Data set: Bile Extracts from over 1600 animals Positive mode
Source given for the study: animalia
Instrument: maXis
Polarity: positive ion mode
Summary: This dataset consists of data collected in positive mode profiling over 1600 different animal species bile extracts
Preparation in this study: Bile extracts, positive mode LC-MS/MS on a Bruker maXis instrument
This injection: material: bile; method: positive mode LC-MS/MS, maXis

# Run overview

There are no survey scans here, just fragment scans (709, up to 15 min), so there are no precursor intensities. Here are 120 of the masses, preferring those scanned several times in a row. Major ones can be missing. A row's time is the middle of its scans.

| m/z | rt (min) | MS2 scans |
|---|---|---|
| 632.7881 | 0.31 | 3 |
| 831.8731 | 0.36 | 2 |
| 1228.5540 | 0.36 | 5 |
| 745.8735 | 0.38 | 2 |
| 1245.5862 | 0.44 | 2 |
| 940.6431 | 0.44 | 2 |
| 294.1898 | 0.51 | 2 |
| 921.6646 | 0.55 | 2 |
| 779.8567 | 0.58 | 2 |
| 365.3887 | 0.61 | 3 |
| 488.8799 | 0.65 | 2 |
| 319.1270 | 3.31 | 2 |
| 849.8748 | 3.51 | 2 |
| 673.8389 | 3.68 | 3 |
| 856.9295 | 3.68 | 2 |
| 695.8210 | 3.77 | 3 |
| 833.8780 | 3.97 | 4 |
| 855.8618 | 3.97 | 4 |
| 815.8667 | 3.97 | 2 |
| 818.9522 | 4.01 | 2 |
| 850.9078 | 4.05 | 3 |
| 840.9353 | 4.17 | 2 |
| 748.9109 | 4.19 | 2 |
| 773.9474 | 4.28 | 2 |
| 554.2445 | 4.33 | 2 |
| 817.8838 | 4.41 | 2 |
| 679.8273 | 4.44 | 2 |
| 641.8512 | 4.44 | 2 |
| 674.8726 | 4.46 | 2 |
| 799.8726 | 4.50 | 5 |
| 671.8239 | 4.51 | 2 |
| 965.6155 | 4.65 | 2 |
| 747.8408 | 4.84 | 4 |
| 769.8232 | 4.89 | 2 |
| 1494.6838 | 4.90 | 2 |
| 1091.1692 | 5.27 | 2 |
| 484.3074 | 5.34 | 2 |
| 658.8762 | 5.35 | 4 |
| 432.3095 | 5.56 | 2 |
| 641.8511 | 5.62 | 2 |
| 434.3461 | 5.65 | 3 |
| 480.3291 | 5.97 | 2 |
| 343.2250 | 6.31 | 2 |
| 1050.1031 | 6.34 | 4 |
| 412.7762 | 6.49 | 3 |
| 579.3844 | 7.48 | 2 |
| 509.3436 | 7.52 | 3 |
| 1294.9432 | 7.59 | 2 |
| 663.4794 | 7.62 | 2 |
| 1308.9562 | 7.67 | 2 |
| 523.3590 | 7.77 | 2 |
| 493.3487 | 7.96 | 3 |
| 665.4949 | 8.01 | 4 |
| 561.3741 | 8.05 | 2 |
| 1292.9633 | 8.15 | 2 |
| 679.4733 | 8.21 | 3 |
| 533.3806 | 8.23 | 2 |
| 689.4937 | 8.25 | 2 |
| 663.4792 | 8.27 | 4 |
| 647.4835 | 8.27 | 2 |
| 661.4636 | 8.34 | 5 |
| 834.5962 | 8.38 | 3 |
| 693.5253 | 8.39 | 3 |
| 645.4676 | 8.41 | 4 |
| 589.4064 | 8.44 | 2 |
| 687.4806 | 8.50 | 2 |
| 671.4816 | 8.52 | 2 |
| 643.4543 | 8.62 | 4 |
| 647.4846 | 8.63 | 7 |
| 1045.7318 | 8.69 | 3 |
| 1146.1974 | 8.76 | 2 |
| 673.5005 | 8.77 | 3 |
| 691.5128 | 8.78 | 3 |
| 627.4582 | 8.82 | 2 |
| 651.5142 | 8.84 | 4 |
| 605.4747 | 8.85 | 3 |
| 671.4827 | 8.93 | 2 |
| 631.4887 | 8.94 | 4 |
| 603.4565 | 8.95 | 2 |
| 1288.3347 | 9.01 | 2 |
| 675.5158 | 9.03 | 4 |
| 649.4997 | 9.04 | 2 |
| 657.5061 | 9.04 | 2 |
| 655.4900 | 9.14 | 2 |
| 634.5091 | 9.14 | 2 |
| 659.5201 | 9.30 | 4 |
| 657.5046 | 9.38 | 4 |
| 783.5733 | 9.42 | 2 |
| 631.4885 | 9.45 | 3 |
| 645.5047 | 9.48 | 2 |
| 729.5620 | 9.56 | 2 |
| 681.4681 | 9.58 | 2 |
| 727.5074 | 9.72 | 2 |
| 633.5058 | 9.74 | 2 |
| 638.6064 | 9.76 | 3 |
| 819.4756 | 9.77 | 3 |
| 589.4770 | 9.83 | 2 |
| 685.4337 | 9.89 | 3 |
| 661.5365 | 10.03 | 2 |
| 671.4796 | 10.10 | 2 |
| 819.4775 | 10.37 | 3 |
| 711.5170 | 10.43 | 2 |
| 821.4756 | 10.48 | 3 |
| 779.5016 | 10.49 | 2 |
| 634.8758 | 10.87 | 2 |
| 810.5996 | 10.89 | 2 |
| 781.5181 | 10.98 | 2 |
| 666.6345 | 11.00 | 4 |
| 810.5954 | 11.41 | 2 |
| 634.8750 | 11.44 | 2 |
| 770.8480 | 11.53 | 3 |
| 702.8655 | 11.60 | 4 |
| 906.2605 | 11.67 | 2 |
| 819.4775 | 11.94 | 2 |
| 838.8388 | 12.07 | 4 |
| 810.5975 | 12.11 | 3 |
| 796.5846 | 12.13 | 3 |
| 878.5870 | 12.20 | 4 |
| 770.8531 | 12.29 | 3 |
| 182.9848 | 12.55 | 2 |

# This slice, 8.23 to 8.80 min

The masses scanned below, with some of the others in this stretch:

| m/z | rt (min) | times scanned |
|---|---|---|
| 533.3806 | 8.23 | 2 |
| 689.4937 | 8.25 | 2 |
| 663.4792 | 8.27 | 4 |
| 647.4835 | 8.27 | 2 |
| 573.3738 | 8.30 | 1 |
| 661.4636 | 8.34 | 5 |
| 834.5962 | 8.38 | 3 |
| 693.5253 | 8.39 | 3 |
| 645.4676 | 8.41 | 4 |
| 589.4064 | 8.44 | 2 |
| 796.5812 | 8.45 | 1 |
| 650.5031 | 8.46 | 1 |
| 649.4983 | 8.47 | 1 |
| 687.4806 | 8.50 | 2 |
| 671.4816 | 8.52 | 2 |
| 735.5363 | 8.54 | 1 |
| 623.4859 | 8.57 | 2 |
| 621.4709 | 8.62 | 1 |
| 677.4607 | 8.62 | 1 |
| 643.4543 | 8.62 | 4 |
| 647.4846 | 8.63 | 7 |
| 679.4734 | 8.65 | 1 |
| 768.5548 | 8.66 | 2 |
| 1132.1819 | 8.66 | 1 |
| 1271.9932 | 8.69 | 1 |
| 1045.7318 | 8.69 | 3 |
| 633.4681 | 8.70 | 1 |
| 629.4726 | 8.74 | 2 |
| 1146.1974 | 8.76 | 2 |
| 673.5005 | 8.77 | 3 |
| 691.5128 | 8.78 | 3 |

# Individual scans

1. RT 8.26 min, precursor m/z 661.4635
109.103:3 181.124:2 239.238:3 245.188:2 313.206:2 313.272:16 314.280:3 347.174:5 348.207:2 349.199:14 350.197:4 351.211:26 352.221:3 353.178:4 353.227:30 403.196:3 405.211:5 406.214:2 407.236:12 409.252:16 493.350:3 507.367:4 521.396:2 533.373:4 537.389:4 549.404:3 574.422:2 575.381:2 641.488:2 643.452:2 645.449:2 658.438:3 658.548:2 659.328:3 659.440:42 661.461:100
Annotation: No confident formula. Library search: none.

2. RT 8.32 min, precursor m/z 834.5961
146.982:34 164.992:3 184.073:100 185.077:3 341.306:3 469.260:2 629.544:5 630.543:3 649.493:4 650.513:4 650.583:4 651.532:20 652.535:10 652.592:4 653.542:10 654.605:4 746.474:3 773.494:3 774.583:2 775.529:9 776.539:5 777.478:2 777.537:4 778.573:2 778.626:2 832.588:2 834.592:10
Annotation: Likely the lipid PC 40:6 (C48H84NO8P, [M+H]+). A better scan would help confirm this.
Fragment ions:
  m/z 146.982 C4H4O4P+
  m/z 184.073 C5H15NO4P+
  m/z 649.493 C39H70O5P+
  m/z 775.529 C45H76O8P+
  m/z 777.537 C45H78O8P+
  m/z 834.592 precursor

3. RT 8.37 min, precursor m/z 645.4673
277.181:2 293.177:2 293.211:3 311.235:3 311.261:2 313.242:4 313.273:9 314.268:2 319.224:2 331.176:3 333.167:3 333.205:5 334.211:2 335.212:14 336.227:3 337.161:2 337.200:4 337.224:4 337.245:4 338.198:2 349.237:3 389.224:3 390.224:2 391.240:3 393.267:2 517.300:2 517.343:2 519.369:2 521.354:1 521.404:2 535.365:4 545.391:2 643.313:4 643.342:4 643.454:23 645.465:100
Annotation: Best ion formula, uncertain: C37H66NaO7+. Another ion of the same compound would help confirm this.

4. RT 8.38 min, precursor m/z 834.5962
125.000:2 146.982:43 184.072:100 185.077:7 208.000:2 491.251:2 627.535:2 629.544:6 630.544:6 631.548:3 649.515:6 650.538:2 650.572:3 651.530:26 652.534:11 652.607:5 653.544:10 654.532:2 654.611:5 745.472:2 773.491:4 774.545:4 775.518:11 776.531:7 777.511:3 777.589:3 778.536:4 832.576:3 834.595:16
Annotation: Likely the lipid PC 40:6 (C48H84NO8P, [M+H]+). A better scan would help confirm this.
Fragment ions:
  m/z 146.982 C4H4O4P+
  m/z 184.072 C5H15NO4P+
  m/z 630.544 C40H72NO4+
  m/z 775.518 C45H76O8P+
  m/z 834.595 precursor

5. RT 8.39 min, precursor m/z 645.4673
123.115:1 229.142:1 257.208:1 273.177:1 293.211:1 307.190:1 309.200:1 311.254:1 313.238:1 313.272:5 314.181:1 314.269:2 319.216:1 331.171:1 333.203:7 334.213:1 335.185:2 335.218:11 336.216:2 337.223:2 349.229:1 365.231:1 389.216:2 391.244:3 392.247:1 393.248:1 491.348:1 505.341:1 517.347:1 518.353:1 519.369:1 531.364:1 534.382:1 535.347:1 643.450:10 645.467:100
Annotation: Best ion formula, uncertain: C37H66NaO7+. Another ion of the same compound would help confirm this.
Fragment ions:
  m/z 257.208 C15H29O3+
  m/z 309.200 C16H30NaO4+
  m/z 313.272 C19H37O3+
  m/z 517.347 C29H50NaO6+
  m/z 531.364 C30H52NaO6+
  m/z 645.467 precursor

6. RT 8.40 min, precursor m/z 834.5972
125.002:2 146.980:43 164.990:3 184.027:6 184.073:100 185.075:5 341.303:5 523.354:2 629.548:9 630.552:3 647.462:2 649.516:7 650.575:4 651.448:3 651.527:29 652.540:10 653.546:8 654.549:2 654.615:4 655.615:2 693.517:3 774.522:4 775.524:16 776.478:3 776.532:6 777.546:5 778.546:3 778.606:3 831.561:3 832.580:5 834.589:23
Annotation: Likely the lipid PC 40:6 (C48H84NO8P, [M+H]+). A better scan would help confirm this.
Fragment ions:
  m/z 184.073 C5H15NO4P+
  m/z 341.303 C21H41O3+
  m/z 629.548 C41H73O4+
  m/z 775.524 C45H76O8P+
  m/z 777.546 C45H78O8P+

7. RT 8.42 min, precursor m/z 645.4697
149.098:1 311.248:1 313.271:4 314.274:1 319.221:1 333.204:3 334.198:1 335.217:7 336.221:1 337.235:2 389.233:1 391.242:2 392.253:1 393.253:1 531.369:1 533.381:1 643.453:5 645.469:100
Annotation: Best ion formula, uncertain: C37H66NaO7+. Another ion of the same compound would help confirm this.
Fragment ions:
  m/z 313.271 C19H37O3+
  m/z 319.221 C18H32NaO3+
  m/z 335.217 C18H32NaO4+
  m/z 389.233 C21H34NaO5+
  m/z 391.242 C21H36NaO5+
  m/z 531.369 C30H52NaO6+
  m/z 645.469 precursor

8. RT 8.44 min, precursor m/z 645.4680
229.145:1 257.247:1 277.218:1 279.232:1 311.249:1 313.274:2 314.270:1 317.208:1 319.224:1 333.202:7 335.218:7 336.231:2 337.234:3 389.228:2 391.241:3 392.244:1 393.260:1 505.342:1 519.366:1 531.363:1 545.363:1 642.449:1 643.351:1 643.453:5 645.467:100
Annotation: Best ion formula, uncertain: C37H66NaO7+. Another ion of the same compound would help confirm this.
Fragment ions:
  m/z 229.145 C12H21O4+
  m/z 257.247 C16H33O2+
  m/z 277.218 C18H29O2+
  m/z 313.274 C19H37O3+
  m/z 389.228 C21H34NaO5+
  m/z 391.241 C21H36NaO5+
  m/z 531.363 C30H52NaO6+
  m/z 645.467 precursor

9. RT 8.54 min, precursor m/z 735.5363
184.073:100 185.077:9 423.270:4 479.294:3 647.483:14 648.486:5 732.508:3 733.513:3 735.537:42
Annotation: Tentatively the lipid SM 37:6;O2 (C42H75N2O6P, [M+H]+). A better scan would help confirm this.
Fragment ions:
  m/z 184.073 C5H15NO4P+
  m/z 735.537 precursor

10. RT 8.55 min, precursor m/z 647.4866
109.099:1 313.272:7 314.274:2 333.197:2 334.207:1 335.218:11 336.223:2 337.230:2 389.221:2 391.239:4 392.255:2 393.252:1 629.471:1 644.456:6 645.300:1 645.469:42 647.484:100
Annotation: Best ion formula, uncertain: C37H68NaO7+.

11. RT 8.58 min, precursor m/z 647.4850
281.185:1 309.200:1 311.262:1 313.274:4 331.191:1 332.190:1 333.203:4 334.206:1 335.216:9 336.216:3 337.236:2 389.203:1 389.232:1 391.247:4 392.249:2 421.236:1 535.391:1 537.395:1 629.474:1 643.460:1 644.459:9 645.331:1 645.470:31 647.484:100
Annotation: Best ion formula, uncertain: C37H68NaO7+.

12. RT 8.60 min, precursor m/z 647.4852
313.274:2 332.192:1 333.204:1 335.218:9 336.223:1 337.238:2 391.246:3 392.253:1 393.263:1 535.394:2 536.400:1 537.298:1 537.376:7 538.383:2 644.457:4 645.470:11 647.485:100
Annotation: The ion is C37H68NaO7+.
Fragment ions:
  m/z 313.274 C19H37O3+
  m/z 391.246 C21H36NaO5+
  m/z 647.485 precursor

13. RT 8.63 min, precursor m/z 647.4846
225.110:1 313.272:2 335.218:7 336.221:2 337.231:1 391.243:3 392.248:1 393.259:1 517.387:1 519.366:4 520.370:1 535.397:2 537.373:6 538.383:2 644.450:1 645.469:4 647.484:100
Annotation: Best ion formula, uncertain: C37H68NaO7+.
Fragment ions:
  m/z 313.272 C19H37O3+
  m/z 337.231 C18H34NaO4+
  m/z 391.243 C21H36NaO5+
  m/z 517.387 C30H54NaO5+
  m/z 519.366 C29H52NaO6+
  m/z 647.484 precursor

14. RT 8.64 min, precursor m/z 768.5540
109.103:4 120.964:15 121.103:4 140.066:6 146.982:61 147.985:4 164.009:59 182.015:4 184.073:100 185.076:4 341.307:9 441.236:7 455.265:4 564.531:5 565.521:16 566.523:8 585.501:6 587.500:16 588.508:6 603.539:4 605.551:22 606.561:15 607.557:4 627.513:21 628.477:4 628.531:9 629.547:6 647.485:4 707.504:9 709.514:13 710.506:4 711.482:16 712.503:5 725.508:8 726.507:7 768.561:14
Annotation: The ion is C43H79NO8P+. A better scan would help confirm this.
Fragment ions:
  m/z 164.009 C4H7NO4P+
  m/z 184.073 C5H15NO4P+
  m/z 441.236 C23H38O6P+
  m/z 565.521 C36H69O4+
  m/z 566.523 C39H68NO+
  m/z 605.551 C39H73O4+
  m/z 628.531 C40H70NO4+
  m/z 707.504 C41H72O7P+
  m/z 709.514 C41H74O7P+
  m/z 710.506 C40H73NO7P+
  m/z 725.508 C41H74O8P+
  m/z 726.507 C40H73NO8P+

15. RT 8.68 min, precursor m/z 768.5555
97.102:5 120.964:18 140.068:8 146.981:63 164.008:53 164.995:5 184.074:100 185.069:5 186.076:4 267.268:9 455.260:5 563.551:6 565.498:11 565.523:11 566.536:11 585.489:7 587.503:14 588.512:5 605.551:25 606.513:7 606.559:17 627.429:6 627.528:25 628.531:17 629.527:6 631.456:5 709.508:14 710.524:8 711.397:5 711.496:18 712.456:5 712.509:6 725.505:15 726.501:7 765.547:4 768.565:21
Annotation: Best ion formula, uncertain: C43H79NO8P+. A better scan would help confirm this.
Fragment ions:
  m/z 97.102 C7H13+
  m/z 164.995 C4H6O5P+
  m/z 267.268 C18H35O+
  m/z 563.551 C41H71+
  m/z 565.523 C36H69O4+
  m/z 585.489 C38H65O4+
  m/z 587.503 C38H67O4+
  m/z 605.551 C39H73O4+
  m/z 628.531 C40H70NO4+
  m/z 709.508 C41H74O7P+
  m/z 711.496 C40H72O8P+
  m/z 725.505 C41H74O8P+
  m/z 726.501 C40H73NO8P+

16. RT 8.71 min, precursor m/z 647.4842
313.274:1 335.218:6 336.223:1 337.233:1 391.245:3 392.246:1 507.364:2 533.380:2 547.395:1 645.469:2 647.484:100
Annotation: Ion C37H68NaO7+, likely [M+Na]+ of C37H68O7; structure open.
Fragment ions:
  m/z 313.274 C19H37O3+
  m/z 391.245 C21H36NaO5+
  m/z 533.380 C30H54NaO6+
  m/z 547.395 C31H56NaO6+
  m/z 647.484 precursor

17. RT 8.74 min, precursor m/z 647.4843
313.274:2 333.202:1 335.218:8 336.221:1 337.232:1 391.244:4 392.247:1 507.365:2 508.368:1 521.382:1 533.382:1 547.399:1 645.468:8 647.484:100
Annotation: Ion C37H68NaO7+, likely [M+Na]+ of C37H68O7; structure open.
Fragment ions:
  m/z 313.274 C19H37O3+
  m/z 337.232 C18H34NaO4+
  m/z 391.244 C21H36NaO5+
  m/z 533.382 C30H54NaO6+
  m/z 547.399 C31H56NaO6+
  m/z 647.484 precursor

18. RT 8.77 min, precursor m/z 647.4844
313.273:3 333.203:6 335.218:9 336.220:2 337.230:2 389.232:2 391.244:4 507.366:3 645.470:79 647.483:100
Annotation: Best ion formula, uncertain: C37H68NaO7+.

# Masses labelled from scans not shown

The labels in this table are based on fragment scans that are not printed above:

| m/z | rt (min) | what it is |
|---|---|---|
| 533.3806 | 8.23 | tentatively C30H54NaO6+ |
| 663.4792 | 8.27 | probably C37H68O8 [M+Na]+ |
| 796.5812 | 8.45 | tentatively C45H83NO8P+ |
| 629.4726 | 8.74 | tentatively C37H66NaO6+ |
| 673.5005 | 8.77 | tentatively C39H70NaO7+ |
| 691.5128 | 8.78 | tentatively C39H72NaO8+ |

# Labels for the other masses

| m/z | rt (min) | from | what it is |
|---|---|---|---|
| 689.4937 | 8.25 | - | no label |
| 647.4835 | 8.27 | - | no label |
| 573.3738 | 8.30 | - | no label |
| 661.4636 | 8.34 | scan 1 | no label |
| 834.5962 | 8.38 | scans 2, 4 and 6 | likely PC 40:6, C48H84NO8P [M+H]+ |
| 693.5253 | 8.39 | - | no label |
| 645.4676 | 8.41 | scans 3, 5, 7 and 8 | tentatively C37H66NaO7+ |
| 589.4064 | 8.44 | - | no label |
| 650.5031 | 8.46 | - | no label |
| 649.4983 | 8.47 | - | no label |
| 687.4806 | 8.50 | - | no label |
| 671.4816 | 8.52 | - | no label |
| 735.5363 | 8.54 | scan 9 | tentatively SM 37:6;O2, C42H75N2O6P [M+H]+ |
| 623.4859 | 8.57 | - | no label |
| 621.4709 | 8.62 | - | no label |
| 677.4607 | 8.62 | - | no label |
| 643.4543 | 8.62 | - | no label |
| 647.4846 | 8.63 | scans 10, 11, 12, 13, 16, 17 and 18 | probably C37H68O7 [M+Na]+ |
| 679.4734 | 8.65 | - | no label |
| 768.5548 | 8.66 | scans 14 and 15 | probably C43H79NO8P+ |
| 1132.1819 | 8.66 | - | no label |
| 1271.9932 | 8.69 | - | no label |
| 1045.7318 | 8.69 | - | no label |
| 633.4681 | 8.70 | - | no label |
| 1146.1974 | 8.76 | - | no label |